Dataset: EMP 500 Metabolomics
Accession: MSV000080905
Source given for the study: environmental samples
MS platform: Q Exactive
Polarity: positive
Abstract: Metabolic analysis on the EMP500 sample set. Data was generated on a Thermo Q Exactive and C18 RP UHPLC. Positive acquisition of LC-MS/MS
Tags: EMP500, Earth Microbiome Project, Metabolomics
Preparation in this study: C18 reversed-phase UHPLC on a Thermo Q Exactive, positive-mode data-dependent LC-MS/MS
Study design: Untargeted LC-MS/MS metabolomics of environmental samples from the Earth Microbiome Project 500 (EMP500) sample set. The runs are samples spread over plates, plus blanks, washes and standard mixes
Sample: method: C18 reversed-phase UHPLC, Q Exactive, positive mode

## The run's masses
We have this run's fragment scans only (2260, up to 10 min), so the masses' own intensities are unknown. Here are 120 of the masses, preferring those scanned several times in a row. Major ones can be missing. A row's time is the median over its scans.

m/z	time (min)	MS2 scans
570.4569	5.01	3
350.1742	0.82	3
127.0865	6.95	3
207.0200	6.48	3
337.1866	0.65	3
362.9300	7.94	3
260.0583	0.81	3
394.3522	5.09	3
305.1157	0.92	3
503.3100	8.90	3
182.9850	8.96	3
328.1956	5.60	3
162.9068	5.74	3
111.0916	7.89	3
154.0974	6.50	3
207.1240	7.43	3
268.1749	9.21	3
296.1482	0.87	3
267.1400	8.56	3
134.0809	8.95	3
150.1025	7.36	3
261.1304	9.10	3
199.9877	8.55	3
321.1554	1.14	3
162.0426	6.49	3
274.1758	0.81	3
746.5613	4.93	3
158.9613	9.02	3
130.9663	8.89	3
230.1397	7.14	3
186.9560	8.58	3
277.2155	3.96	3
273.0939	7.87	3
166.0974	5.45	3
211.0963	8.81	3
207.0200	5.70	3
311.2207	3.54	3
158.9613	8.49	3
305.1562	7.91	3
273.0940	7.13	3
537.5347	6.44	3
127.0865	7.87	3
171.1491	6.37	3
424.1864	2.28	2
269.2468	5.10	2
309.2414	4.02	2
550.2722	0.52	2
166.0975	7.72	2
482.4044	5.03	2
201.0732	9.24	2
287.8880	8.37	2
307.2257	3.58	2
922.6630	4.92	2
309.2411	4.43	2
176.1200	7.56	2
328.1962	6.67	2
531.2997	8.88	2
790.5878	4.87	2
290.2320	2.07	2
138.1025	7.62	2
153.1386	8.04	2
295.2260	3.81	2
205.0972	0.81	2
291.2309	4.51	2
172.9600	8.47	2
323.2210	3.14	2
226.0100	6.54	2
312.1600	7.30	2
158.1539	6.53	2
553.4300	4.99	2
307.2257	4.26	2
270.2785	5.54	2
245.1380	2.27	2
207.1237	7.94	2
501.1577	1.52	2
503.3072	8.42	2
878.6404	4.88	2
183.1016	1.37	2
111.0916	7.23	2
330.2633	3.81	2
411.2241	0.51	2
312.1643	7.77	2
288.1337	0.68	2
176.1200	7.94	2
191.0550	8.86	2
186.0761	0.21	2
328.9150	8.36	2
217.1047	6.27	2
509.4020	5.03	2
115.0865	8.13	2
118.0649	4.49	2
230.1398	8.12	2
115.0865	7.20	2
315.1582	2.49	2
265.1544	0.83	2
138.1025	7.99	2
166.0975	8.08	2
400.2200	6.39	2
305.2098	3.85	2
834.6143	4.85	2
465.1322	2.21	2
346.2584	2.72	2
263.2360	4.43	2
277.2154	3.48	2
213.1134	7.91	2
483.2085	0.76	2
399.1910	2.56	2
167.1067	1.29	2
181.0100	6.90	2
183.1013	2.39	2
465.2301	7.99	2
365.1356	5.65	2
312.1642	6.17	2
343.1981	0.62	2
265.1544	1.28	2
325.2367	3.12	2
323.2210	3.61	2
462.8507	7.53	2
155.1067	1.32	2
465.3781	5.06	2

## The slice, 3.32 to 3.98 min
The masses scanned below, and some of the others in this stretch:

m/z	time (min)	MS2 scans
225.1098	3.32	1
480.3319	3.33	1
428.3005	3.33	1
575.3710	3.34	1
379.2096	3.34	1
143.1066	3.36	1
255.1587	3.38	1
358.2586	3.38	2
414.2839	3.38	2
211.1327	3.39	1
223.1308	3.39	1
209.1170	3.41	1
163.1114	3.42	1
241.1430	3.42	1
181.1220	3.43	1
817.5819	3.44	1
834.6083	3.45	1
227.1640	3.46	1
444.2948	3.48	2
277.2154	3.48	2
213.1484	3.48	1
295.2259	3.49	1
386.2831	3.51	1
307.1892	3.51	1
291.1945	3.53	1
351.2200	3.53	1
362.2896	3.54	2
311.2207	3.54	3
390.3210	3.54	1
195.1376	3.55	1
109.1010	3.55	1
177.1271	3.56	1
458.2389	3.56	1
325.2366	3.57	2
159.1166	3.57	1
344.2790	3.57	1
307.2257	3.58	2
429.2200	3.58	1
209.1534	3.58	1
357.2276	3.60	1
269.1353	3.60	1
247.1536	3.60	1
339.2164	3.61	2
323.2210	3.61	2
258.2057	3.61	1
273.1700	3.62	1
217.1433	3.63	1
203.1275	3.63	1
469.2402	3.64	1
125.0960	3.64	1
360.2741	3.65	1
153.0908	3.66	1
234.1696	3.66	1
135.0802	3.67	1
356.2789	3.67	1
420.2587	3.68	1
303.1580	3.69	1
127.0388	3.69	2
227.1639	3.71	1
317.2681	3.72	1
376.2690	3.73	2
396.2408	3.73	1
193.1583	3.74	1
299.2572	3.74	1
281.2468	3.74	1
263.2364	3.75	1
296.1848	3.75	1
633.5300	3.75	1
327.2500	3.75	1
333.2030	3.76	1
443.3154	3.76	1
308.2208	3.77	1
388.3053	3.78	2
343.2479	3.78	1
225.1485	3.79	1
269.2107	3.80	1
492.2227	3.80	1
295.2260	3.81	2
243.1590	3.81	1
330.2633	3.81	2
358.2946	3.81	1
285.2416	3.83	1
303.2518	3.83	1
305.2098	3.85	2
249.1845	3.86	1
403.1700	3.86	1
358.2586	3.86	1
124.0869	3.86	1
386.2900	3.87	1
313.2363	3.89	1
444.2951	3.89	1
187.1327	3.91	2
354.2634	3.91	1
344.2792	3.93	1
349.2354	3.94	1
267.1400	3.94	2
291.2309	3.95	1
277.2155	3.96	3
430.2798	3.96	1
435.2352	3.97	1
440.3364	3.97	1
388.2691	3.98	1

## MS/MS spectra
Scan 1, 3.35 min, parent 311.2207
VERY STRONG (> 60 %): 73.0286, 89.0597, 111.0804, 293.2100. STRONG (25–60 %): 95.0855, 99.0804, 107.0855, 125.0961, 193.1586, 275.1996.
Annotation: The ion is C18H31O4+.
Fragment ions: 293.2100: C18H29O3+ (H2O lost); 275.1996: C18H27O2+ (2 H2O lost); 193.1586: C13H21O+; 125.0961: C8H13O+; 111.0804: C7H11O+; 107.0855: C8H11+; 99.0804: C6H11O+; 95.0855: C7H11+; 73.0286: C3H5O2+

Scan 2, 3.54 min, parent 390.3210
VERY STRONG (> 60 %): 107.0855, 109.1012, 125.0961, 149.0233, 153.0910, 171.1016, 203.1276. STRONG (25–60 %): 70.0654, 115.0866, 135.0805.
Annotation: The ion is C21H44NO5+.
Fragment ions: 203.1276: C10H19O4+; 171.1016: C9H15O3+; 153.0910: C9H13O2+; 135.0805: C9H11O+; 125.0961: C8H13O+; 109.1012: C8H13+; 107.0855: C8H11+

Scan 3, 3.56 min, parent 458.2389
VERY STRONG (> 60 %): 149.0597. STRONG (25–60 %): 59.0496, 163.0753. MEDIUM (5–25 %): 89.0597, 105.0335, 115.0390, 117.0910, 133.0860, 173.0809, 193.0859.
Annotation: Likely formula C22H32O9 ([M+NH4]+, ion C22H36NO9+).
Fragment ions: 193.0859: C11H13O3+; 173.0809: C8H13O4+; 163.0753: C10H11O2+; 149.0597: C9H9O2+; 133.0860: C6H13O3+; 117.0910: C6H13O2+; 115.0390: C5H7O3+; 105.0335: C7H5O+; 89.0597: C4H9O2+; 59.0496: C3H7O+

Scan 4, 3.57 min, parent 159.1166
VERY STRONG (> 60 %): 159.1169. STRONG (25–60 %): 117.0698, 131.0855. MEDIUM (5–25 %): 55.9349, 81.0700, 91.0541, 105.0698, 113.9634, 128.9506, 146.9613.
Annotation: The ion is C12H15+.
Possible structures for C12H16O [M+H-H2O]+ (probability): 4,6-dimethyl-1,2,3,4-tetrahydronaphthalen-1-ol, Cc1ccc2c(c1)C(C)CCC2O 9%; 1,6-dimethyl-3,4-dihydro-2H-naphthalen-1-ol, Cc1ccc2c(c1)CCCC2(C)O 9%; 4,5-dimethyl-1,2,3,4-tetrahydronaphthalen-1-ol, Cc1cccc2c1C(C)CCC2O 5%; 2,2,5-trimethyl-1,3-dihydroinden-1-ol, Cc1ccc2c(c1)CC(C)(C)C2O 3%; not listed 74%
Fragment ions: 159.1169: C12H15+ precursor; 131.0855: C10H11+ (C2H4 lost); 117.0698: C9H9+ (C3H6 lost); 105.0698: C8H9+ (C4H6 lost); 91.0541: C7H7+ (C5H8 lost); 81.0700: C6H9+ (C6H6 lost)

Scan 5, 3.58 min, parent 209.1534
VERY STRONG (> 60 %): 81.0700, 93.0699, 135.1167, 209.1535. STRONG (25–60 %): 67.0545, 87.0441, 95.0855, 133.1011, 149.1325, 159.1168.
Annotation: The ion is C13H21O2+.
Fragment ions: 209.1535: C13H21O2+ precursor; 159.1168: C12H15+; 149.1325: C11H17+ (C2H4O2 lost); 135.1167: C10H15+ (C3H6O2 lost); 133.1011: C10H13+ (C3H8O2 lost); 95.0855: C7H11+; 93.0699: C7H9+; 87.0441: C4H7O2+; 81.0700: C6H9+; 67.0545: C5H7+

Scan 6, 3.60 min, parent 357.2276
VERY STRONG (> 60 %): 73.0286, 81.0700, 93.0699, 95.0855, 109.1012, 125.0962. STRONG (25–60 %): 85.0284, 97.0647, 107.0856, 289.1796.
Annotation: Formula C19H32O6 ([M+H]+), rings plus double bonds: 4. No structure assigned.
Fragment ions: 289.1796: C18H25O3+; 125.0962: C8H13O+; 109.1012: C8H13+; 107.0856: C8H11+; 97.0647: C6H9O+; 95.0855: C7H11+; 93.0699: C7H9+; 85.0284: C4H5O2+; 81.0700: C6H9+; 73.0286: C3H5O2+

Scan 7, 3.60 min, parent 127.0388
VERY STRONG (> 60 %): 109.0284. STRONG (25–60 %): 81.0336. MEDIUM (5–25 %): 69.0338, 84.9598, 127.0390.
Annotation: The ion is C6H7O3+.
Fragment ions: 127.0390: C6H7O3+ precursor; 109.0284: C6H5O2+ (H2O lost); 81.0336: C5H5O+ (CH2O2 lost); 69.0338: C4H5O+ (C2H2O2 lost)

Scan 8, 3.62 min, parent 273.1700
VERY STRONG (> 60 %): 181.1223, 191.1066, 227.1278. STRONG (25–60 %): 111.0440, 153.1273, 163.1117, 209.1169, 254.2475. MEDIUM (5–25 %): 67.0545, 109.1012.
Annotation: Likely formula C14H24O5 ([M+H]+, ion C14H25O5+).
Fragment ions: 227.1278: C12H19O4+ (C2H6O lost); 209.1169: C12H17O3+; 191.1066: C12H15O2+; 181.1223: C11H17O2+ (C3H8O3 lost); 163.1117: C11H15O+; 153.1273: C10H17O+; 111.0440: C6H7O2+; 109.1012: C8H13+; 67.0545: C5H7+

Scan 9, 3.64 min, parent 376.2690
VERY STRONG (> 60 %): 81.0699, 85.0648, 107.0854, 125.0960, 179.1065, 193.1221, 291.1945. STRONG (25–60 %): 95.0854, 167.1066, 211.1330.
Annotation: Likely formula C19H34O6 ([M+NH4]+, ion C19H38NO6+).
Fragment ions: 291.1945: C18H27O3+; 193.1221: C12H17O2+; 179.1065: C11H15O2+; 167.1066: C10H15O2+; 125.0960: C8H13O+; 107.0854: C8H11+; 95.0854: C7H11+; 85.0648: C5H9O+; 81.0699: C6H9+

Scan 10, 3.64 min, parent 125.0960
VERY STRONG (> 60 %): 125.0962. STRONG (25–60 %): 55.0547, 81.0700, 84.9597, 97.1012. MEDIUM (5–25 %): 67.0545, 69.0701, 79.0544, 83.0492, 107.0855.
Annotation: The ion is C8H13O+. May be an in-source fragment.
Fragment ions: 125.0962: C8H13O+ precursor; 107.0855: C8H11+ (H2O lost); 97.1012: C7H13+ (CO lost); 83.0492: C5H7O+ (C3H6 lost); 81.0700: C6H9+ (C2H4O lost); 79.0544: C6H7+ (C2H6O lost); 69.0701: C5H9+ (C3H4O lost); 67.0545: C5H7+ (C3H6O lost); 55.0547: C4H7+ (C4H6O lost)

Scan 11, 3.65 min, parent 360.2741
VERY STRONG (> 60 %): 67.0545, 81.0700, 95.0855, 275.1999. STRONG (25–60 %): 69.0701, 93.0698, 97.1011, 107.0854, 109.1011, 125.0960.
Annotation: Likely formula C19H34O5 ([M+NH4]+, ion C19H38NO5+).
Fragment ions: 275.1999: C18H27O2+; 125.0960: C8H13O+; 109.1011: C8H13+; 107.0854: C8H11+; 97.1011: C7H13+; 95.0855: C7H11+; 93.0698: C7H9+; 81.0700: C6H9+; 69.0701: C5H9+; 67.0545: C5H7+

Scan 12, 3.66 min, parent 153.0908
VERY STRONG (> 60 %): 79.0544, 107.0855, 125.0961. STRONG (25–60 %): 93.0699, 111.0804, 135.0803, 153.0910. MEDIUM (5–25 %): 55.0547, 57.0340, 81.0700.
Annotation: The ion is C9H13O2+. May be an in-source fragment.
Fragment ions: 153.0910: C9H13O2+ precursor; 135.0803: C9H11O+ (H2O lost); 125.0961: C8H13O+ (CO lost); 111.0804: C7H11O+ (C2H2O lost); 107.0855: C8H11+ (CH2O2 lost); 93.0699: C7H9+ (C2H4O2 lost); 81.0700: C6H9+ (C3H4O2 lost); 79.0544: C6H7+ (C3H6O2 lost); 57.0340: C3H5O+ (C6H8O lost); 55.0547: C4H7+ (C5H6O2 lost)

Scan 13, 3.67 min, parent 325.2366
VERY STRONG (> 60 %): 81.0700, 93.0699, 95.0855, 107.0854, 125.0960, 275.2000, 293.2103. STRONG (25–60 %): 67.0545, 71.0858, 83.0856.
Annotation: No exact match. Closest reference: FA 18:2;O3 ([M+H-H2O]+ 311.2217), shifted by +14.0157 (+CH2). That gives C19H33O4+. The scaffold is a hypothesis.
Fragment ions: 293.2103: C18H29O3+ (CH4O lost); 275.2000: C18H27O2+; 125.0960: C8H13O+; 107.0854: C8H11+; 95.0855: C7H11+; 93.0699: C7H9+; 83.0856: C6H11+; 81.0700: C6H9+; 67.0545: C5H7+

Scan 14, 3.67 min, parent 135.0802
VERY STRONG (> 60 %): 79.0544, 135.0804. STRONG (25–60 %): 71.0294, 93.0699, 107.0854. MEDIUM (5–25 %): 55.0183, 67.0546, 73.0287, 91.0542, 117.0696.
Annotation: The ion is C9H11O+. May be an in-source fragment.
Fragment ions: 135.0804: C9H11O+ precursor; 117.0696: C9H9+ (H2O lost); 107.0854: C8H11+ (CO lost); 93.0699: C7H9+ (C2H2O lost); 91.0542: C7H7+ (C2H4O lost); 79.0544: C6H7+ (C3H4O lost); 67.0546: C5H7+ (C4H4O lost); 55.0183: C3H3O+ (C6H8 lost)

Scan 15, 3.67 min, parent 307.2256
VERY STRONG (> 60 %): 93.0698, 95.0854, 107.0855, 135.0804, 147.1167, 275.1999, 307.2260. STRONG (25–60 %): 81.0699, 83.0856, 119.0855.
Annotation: Comes out with scan 11, and the two masses fit one molecule, C19H34O5, as [M+NH4]+ there and [M+H-2H2O]+ here. The ion is then C19H31O3+.
Fragment ions: 307.2260: C19H31O3+ precursor; 275.1999: C18H27O2+ (CH4O lost); 147.1167: C11H15+; 135.0804: C9H11O+; 119.0855: C9H11+; 107.0855: C8H11+; 95.0854: C7H11+; 93.0698: C7H9+; 83.0856: C6H11+; 81.0699: C6H9+

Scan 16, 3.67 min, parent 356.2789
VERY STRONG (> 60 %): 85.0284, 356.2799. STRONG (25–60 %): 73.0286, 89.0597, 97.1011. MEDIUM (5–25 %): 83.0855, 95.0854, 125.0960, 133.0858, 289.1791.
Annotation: acylcarnitine; CAR 13:1; C20H37NO4; [M+H]+.
Fragment ions: 356.2799: C20H38NO4+ precursor; 125.0960: C8H13O+; 97.1011: C7H13+; 95.0854: C7H11+; 85.0284: C4H5O2+; 83.0855: C6H11+; 73.0286: C3H5O2+

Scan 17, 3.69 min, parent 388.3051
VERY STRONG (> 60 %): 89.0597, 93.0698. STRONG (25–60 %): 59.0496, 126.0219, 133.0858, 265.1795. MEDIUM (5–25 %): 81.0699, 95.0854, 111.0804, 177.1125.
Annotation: Likely formula C21H38O5 ([M+NH4]+, ion C21H42NO5+).
Fragment ions: 111.0804: C7H11O+; 95.0854: C7H11+; 93.0698: C7H9+; 81.0699: C6H9+; 59.0496: C3H7O+

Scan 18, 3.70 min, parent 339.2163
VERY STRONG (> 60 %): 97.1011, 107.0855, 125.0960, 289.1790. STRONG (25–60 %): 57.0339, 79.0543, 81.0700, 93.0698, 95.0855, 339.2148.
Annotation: The ion is C19H31O5+.
Fragment ions: 339.2148: C19H31O5+ precursor; 289.1790: C18H25O3+; 125.0960: C8H13O+; 107.0855: C8H11+; 97.1011: C7H13+; 95.0855: C7H11+; 93.0698: C7H9+; 81.0700: C6H9+; 79.0543: C6H7+; 57.0339: C3H5O+

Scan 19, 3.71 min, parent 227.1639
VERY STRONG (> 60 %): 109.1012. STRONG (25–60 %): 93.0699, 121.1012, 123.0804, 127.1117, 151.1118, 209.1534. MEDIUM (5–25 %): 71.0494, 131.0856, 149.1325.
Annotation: The ion is C13H23O3+.
Fragment ions: 209.1534: C13H21O2+ (H2O lost); 151.1118: C10H15O+ (C3H8O2 lost); 149.1325: C11H17+ (C2H6O3 lost); 131.0856: C10H11+; 127.1117: C8H15O+; 123.0804: C8H11O+; 121.1012: C9H13+; 109.1012: C8H13+; 93.0699: C7H9+; 71.0494: C4H7O+

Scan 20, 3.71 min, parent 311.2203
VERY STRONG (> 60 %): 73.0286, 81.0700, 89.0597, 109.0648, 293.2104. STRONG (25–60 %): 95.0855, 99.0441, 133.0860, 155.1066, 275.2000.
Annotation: The ion is C18H31O4+.
Fragment ions: 293.2104: C18H29O3+ (H2O lost); 275.2000: C18H27O2+ (2 H2O lost); 155.1066: C9H15O2+; 109.0648: C7H9O+; 99.0441: C5H7O2+; 95.0855: C7H11+; 81.0700: C6H9+; 73.0286: C3H5O2+

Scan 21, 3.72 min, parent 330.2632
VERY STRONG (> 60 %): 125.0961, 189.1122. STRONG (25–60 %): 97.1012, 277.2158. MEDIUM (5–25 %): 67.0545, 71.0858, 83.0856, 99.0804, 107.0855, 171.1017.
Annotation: Likely formula C18H32O4 ([M+NH4]+, ion C18H36NO4+). Class: Fatty Acyls.
Fragment ions: 277.2158: C18H29O2+ (2 H2O + NH3 lost); 189.1122: C9H17O4+; 171.1017: C9H15O3+; 125.0961: C8H13O+; 107.0855: C8H11+; 99.0804: C6H11O+; 97.1012: C7H13+; 83.0856: C6H11+; 71.0858: C5H11+; 67.0545: C5H7+

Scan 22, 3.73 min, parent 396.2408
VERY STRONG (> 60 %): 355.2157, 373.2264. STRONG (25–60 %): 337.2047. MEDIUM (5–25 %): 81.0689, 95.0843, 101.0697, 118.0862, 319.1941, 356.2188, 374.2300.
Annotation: Small ions: 118.0862 C5H12NO2+.

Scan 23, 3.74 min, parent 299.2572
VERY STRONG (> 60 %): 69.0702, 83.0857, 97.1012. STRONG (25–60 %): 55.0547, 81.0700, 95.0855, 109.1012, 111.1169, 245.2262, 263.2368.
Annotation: The ion is C18H35O3+.
Fragment ions: 263.2368: C18H31O+ (2 H2O lost); 245.2262: C18H29+ (3 H2O lost); 111.1169: C8H15+; 109.1012: C8H13+; 97.1012: C7H13+; 95.0855: C7H11+; 83.0857: C6H11+; 81.0700: C6H9+; 69.0702: C5H9+; 55.0547: C4H7+

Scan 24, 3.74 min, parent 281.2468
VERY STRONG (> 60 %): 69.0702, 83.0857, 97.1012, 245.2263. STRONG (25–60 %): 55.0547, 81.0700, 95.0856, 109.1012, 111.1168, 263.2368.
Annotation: The ion is C18H33O2+. Class: Fatty Acyls.
Fragment ions: 263.2368: C18H31O+ (H2O lost); 245.2263: C18H29+ (2 H2O lost); 111.1168: C8H15+; 109.1012: C8H13+; 97.1012: C7H13+; 95.0856: C7H11+; 83.0857: C6H11+; 81.0700: C6H9+; 69.0702: C5H9+; 55.0547: C4H7+

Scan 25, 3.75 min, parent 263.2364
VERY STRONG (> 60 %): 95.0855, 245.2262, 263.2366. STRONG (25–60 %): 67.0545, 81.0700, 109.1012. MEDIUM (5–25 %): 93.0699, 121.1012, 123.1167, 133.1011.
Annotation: The ion is C18H31O+.
Fragment ions: 263.2366: C18H31O+ precursor; 245.2262: C18H29+ (H2O lost); 133.1011: C10H13+; 123.1167: C9H15+; 121.1012: C9H13+; 109.1012: C8H13+; 95.0855: C7H11+; 93.0699: C7H9+; 81.0700: C6H9+; 67.0545: C5H7+

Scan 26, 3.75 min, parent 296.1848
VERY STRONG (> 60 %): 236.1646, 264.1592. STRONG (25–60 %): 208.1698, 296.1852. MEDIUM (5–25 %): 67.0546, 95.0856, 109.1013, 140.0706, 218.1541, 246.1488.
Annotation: Likely formula C16H25NO4 ([M+H]+, ion C16H26NO4+).
Fragment ions: 296.1852: C16H26NO4+ precursor; 264.1592: C15H22NO3+ (CH4O lost); 246.1488: C15H20NO2+; 236.1646: C14H22NO2+ (C2H4O2 lost); 218.1541: C14H20NO+ (C2H6O3 lost); 208.1698: C13H22NO+ (C3H4O3 lost); 140.0706: C7H10NO2+; 109.1013: C8H13+; 95.0856: C7H11+; 67.0546: C5H7+

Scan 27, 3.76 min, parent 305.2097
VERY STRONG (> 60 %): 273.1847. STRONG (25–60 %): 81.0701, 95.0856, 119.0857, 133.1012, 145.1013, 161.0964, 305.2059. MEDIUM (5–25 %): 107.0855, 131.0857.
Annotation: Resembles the [M+H-H2O]+ spectrum of FA 18:3;O2 (m/z 293.2111); the precursor differs by +C. That gives C19H29O3+. The link is tentative.
Fragment ions: 161.0964: C11H13O+; 145.1013: C11H13+; 133.1012: C10H13+; 131.0857: C10H11+; 119.0857: C9H11+; 107.0855: C8H11+; 95.0856: C7H11+; 81.0701: C6H9+

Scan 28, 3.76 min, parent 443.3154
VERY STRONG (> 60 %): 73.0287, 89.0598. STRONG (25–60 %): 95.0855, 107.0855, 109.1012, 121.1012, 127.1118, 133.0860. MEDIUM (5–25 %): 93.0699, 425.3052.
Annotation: The ion is C28H43O4+.
Fragment ions: 425.3052: C28H41O3+ (H2O lost); 127.1118: C8H15O+; 121.1012: C9H13+; 109.1012: C8H13+; 107.0855: C8H11+; 95.0855: C7H11+; 93.0699: C7H9+; 73.0287: C3H5O2+

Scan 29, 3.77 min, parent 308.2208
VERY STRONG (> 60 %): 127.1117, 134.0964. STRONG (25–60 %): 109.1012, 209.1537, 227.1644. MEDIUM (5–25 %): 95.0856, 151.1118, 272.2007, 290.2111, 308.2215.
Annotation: The ion is C18H30NO3+.
Fragment ions: 308.2215: C18H30NO3+ precursor; 290.2111: C18H28NO2+ (H2O lost); 272.2007: C18H26NO+ (2 H2O lost); 227.1644: C13H23O3+ (C5H7N lost); 209.1537: C13H21O2+ (C5H9NO lost); 151.1118: C10H15O+; 134.0964: C9H12N+; 127.1117: C8H15O+; 109.1012: C8H13+; 95.0856: C7H11+

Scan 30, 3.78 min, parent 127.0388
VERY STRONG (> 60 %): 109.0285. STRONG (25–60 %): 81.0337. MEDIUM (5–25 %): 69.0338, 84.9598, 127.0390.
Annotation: The ion is C6H7O3+.
Fragment ions: 127.0390: C6H7O3+ precursor; 109.0285: C6H5O2+ (H2O lost); 81.0337: C5H5O+ (CH2O2 lost); 69.0338: C4H5O+ (C2H2O2 lost)

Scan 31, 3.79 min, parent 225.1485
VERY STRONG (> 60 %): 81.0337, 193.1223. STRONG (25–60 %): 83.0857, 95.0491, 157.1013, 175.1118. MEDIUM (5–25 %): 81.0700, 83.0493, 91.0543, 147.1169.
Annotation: The ion is C13H21O3+.
Fragment ions: 193.1223: C12H17O2+ (CH4O lost); 175.1118: C12H15O+; 157.1013: C12H13+; 147.1169: C11H15+ (C2H6O3 lost); 95.0491: C6H7O+; 91.0543: C7H7+; 83.0857: C6H11+; 83.0493: C5H7O+; 81.0700: C6H9+; 81.0337: C5H5O+

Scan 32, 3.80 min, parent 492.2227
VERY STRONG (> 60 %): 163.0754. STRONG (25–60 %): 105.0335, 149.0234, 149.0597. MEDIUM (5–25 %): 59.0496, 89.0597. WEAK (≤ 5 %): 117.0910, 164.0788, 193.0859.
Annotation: Likely formula C25H30O9 ([M+NH4]+, ion C25H34NO9+).
Fragment ions: 193.0859: C11H13O3+; 163.0754: C10H11O2+; 149.0597: C9H9O2+; 149.0234: C8H5O3+; 117.0910: C6H13O2+; 105.0335: C7H5O+; 89.0597: C4H9O2+; 59.0496: C3H7O+

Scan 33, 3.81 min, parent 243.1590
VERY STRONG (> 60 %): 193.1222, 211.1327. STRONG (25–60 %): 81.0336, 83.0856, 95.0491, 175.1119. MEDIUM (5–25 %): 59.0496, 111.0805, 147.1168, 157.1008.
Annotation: Likely formula C13H22O4 ([M+H]+, ion C13H23O4+).
Fragment ions: 211.1327: C12H19O3+ (CH4O lost); 193.1222: C12H17O2+; 175.1119: C12H15O+; 157.1008: C12H13+; 147.1168: C11H15+; 111.0805: C7H11O+; 95.0491: C6H7O+; 83.0856: C6H11+; 81.0336: C5H5O+; 59.0496: C3H7O+

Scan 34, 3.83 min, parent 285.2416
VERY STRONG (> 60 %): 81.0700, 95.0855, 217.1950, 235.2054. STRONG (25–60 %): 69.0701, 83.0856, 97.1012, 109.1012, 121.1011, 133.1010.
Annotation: Level 3: related to the [M+H]+ ion of Methyl 12-hydroxyoctadecanoate, CCCCCCC(O)CCCCCCCCCCC(=O)OC, with -C2H6 (-30.0470 Da). So [M+H]+ of C17H32O3. The formula is firmer than the structure.
Fragment ions: 235.2054: C16H27O+; 217.1950: C16H25+; 133.1010: C10H13+; 121.1011: C9H13+; 109.1012: C8H13+; 97.1012: C7H13+; 95.0855: C7H11+; 83.0856: C6H11+; 81.0700: C6H9+; 69.0701: C5H9+

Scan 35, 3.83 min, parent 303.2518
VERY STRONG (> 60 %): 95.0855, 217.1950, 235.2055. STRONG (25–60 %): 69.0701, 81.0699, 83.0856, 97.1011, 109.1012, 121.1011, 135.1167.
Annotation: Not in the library, but it fragments like Nephrosteranic acid (CCCCCCCCCCCC1OC(=O)C(C)C1C(=O)O) offset by +4.0313 = +H4. Likely C17H34O4, observed as [M+H]+. The formula is firmer than the structure.
Fragment ions: 235.2055: C16H27O+; 217.1950: C16H25+; 135.1167: C10H15+; 121.1011: C9H13+; 109.1012: C8H13+; 97.1011: C7H13+; 95.0855: C7H11+; 83.0856: C6H11+; 81.0699: C6H9+; 69.0701: C5H9+

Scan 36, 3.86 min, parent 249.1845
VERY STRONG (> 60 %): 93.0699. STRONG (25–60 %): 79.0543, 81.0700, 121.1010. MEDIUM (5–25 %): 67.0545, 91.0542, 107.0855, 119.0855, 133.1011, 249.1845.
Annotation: The ion is C16H25O2+.
Fragment ions: 249.1845: C16H25O2+ precursor; 133.1011: C10H13+; 121.1010: C9H13+; 119.0855: C9H11+; 107.0855: C8H11+; 93.0699: C7H9+; 91.0542: C7H7+; 81.0700: C6H9+; 79.0543: C6H7+; 67.0545: C5H7+

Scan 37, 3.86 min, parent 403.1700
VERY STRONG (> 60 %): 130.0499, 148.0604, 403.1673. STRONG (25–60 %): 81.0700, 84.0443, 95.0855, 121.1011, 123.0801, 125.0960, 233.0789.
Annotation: Small ions: 130.0499 C5H8NO3+, 121.1011 C9H13+, 95.0855 C7H11+, 84.0443 C4H6NO+, 81.0700 C6H9+. Commonly read as 84.0443 (glutamate or glutamine fragment), though other structures fit. Formula candidates: C17H27N2O9+ 0.37.

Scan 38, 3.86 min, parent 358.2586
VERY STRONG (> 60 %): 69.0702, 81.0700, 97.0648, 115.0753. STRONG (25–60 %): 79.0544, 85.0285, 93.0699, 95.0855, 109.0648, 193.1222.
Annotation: Likely formula C19H32O5 ([M+NH4]+, ion C19H36NO5+).
Fragment ions: 193.1222: C12H17O2+; 115.0753: C6H11O2+; 109.0648: C7H9O+; 97.0648: C6H9O+; 95.0855: C7H11+; 93.0699: C7H9+; 85.0285: C4H5O2+; 81.0700: C6H9+; 79.0544: C6H7+; 69.0702: C5H9+

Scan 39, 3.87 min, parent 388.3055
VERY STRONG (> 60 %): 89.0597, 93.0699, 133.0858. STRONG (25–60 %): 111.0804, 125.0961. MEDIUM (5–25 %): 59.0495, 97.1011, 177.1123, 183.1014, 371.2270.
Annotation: Likely formula C21H38O5 ([M+NH4]+, ion C21H42NO5+).
Fragment ions: 183.1014: C10H15O3+; 125.0961: C8H13O+; 111.0804: C7H11O+; 97.1011: C7H13+; 93.0699: C7H9+; 59.0495: C3H7O+

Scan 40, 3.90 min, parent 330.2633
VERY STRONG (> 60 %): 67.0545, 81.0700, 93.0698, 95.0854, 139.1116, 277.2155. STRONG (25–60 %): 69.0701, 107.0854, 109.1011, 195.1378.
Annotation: Likely formula C18H32O4 ([M+NH4]+, ion C18H36NO4+).
Fragment ions: 277.2155: C18H29O2+ (2 H2O + NH3 lost); 139.1116: C9H15O+; 109.1011: C8H13+; 107.0854: C8H11+; 95.0854: C7H11+; 93.0698: C7H9+; 81.0700: C6H9+; 69.0701: C5H9+; 67.0545: C5H7+

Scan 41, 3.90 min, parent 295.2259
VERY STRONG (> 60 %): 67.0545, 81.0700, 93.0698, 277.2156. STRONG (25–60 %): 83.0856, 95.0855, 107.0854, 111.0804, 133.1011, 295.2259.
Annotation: Appears at about the same time as scan 21, and together they fit one molecule, C18H32O4, as [M+NH4]+ there and [M+H-H2O]+ here. So this ion is probably C18H31O3+.
Fragment ions: 295.2259: C18H31O3+ precursor; 277.2156: C18H29O2+ (H2O lost); 133.1011: C10H13+; 111.0804: C7H11O+; 107.0854: C8H11+; 95.0855: C7H11+; 93.0698: C7H9+; 83.0856: C6H11+; 81.0700: C6H9+; 67.0545: C5H7+

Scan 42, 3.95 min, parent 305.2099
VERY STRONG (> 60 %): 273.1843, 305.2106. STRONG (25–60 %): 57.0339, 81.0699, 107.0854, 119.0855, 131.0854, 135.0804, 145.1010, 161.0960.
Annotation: Comes out with scan 38, and the two masses fit one molecule, C19H32O5, as [M+NH4]+ there and [M+H-2H2O]+ here. So this ion is probably C19H29O3+.
Fragment ions: 305.2106: C19H29O3+ precursor; 161.0960: C11H13O+; 145.1010: C11H13+; 135.0804: C9H11O+; 131.0854: C10H11+; 119.0855: C9H11+; 107.0854: C8H11+; 81.0699: C6H9+; 57.0339: C3H5O+

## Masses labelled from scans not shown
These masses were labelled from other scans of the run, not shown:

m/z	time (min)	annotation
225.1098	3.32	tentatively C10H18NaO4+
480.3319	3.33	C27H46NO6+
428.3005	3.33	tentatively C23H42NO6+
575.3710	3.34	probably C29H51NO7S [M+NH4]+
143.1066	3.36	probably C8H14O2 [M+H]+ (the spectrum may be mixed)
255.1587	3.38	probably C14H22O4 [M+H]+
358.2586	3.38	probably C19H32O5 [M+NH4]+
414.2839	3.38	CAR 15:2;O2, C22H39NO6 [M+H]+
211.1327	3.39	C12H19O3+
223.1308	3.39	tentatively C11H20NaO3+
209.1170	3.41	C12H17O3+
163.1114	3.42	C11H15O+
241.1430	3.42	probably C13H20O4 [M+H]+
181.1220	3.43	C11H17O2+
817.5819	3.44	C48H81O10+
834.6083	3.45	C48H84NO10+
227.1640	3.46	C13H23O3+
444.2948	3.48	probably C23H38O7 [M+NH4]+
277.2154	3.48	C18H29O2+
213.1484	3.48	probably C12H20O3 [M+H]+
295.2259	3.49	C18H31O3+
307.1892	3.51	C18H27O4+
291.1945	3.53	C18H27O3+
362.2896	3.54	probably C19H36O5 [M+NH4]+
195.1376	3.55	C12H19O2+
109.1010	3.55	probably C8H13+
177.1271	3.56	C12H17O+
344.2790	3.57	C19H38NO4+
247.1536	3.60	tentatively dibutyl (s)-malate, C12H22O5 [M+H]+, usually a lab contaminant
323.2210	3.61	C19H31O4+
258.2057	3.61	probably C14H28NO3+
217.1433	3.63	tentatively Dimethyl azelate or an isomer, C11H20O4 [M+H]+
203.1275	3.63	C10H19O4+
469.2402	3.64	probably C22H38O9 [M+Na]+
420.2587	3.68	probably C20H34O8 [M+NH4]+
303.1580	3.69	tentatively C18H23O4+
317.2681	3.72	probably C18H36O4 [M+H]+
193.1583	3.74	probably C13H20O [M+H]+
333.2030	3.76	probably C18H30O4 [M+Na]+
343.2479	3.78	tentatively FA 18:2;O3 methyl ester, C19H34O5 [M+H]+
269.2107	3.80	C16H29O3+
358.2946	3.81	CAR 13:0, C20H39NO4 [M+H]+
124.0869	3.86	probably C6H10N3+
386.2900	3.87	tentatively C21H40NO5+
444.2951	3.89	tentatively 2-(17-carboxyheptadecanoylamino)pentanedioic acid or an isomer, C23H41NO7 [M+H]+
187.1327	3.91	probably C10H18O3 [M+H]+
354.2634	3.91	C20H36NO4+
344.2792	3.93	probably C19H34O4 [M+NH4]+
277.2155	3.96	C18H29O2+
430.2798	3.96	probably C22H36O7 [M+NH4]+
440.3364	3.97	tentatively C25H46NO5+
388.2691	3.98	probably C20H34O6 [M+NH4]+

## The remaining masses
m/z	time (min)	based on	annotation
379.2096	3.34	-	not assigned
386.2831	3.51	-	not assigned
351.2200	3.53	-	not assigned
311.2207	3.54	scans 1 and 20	C18H31O4+
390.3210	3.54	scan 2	C21H44NO5+
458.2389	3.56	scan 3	probably C22H32O9 [M+NH4]+
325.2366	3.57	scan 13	C19H33O4+
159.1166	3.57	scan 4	C12H15+
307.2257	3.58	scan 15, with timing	probably [M+H-2H2O]+ of the molecule that gives 360.2741 (C19H34O5)
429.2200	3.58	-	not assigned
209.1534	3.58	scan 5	C13H21O2+
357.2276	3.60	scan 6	probably C19H32O6 [M+H]+
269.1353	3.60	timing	probably [M+Na]+ of the molecule that gives 247.1536 (tentatively dibutyl (s)-malate), usually a lab contaminant
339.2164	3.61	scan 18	C19H31O5+
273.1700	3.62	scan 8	probably C14H24O5 [M+H]+
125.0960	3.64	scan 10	C8H13O+
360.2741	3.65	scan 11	probably C19H34O5 [M+NH4]+
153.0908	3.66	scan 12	C9H13O2+
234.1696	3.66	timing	probably [M+NH4]+ of the molecule that gives 217.1433 (tentatively Dimethyl azelate or an isomer)
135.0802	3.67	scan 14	C9H11O+
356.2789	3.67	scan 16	CAR 13:1, C20H37NO4 [M+H]+
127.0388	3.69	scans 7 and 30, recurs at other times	C6H7O3+ (perhaps background, or a peak's tail)
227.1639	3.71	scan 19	C13H23O3+
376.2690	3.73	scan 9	probably C19H34O6 [M+NH4]+
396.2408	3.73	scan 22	not assigned
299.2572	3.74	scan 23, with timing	probably [M+H-H2O]+ of the molecule that gives 317.2681 (C18H36O4)
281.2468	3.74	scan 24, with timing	probably [M+H-2H2O]+ of the molecule that gives 317.2681 (C18H36O4)
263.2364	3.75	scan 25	C18H31O+
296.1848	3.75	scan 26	probably C16H25NO4 [M+H]+
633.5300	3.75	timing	probably [2M+H]+ of the molecule that gives 317.2681 (C18H36O4)
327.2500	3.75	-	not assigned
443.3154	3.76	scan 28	C28H43O4+
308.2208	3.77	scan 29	C18H30NO3+
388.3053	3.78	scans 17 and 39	probably C21H38O5 [M+NH4]+
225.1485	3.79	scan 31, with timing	probably [M+H-H2O]+ of the molecule that gives 243.1590 (C13H22O4)
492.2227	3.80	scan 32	probably C25H30O9 [M+NH4]+
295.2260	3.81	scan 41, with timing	probably [M+H-H2O]+ of the molecule that gives 330.2633 (C18H32O4)
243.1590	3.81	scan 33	probably C13H22O4 [M+H]+
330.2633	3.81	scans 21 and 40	probably C18H32O4 [M+NH4]+
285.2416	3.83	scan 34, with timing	probably [M+H-H2O]+ of the molecule that gives 303.2518 (C17H34O4)
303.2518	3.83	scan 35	probably C17H34O4 [M+H]+
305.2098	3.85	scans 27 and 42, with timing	probably [M+H-2H2O]+ of the molecule that gives 358.2586 (C19H32O5)
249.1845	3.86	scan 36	C16H25O2+
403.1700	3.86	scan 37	not assigned
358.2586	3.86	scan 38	probably C19H32O5 [M+NH4]+
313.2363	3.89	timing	probably [M+H]+ of the molecule that gives 330.2633 (C18H32O4)
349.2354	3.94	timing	probably [M+Na]+ of the molecule that gives 344.2792 (C19H34O4)
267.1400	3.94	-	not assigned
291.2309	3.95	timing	probably [M+H-2H2O]+ of the molecule that gives 344.2792 (C19H34O4)
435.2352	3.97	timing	probably [M+Na]+ of the molecule that gives 430.2798 (C22H36O7)

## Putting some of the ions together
- At 3.60 min, 2 masses probably come from one molecule, tentatively dibutyl (s)-malate (C12H22O5), usually a lab contaminant: 247.1536 [M+H]+ and 269.1353 [M+Na]+.
- At 3.63 min, 2 masses probably come from one molecule, tentatively Dimethyl azelate or an isomer (C11H20O4): 217.1433 [M+H]+ and 234.1696 [M+NH4]+.
- At 3.65 min, 2 masses probably come from one molecule, C19H34O5: 360.2741 [M+NH4]+ and 307.2257 [M+H-2H2O]+.
- At 3.72 min, 4 masses probably come from one molecule, C18H36O4: 317.2681 [M+H]+, 299.2572 [M+H-H2O]+, 281.2468 [M+H-2H2O]+ and 633.5300 [2M+H]+.
- At 3.81 min, 2 masses probably come from one molecule, C13H22O4: 243.1590 [M+H]+ and 225.1485 [M+H-H2O]+.
- At 3.81 min, 3 masses probably come from one molecule, C18H32O4: 330.2633 [M+NH4]+, 313.2363 [M+H]+ and 295.2260 [M+H-H2O]+.
- At 3.83 min, 2 masses probably come from one molecule, C17H34O4: 303.2518 [M+H]+ and 285.2416 [M+H-H2O]+.
- At 3.86 min, 2 masses probably come from one molecule, C19H32O5: 358.2586 [M+NH4]+ and 305.2098 [M+H-2H2O]+.
- At 3.93 min, 3 masses probably come from one molecule, C19H34O4: 344.2792 [M+NH4]+, 349.2354 [M+Na]+ and 291.2309 [M+H-2H2O]+.
- At 3.96 min, 2 masses probably come from one molecule, C22H36O7: 430.2798 [M+NH4]+ and 435.2352 [M+Na]+.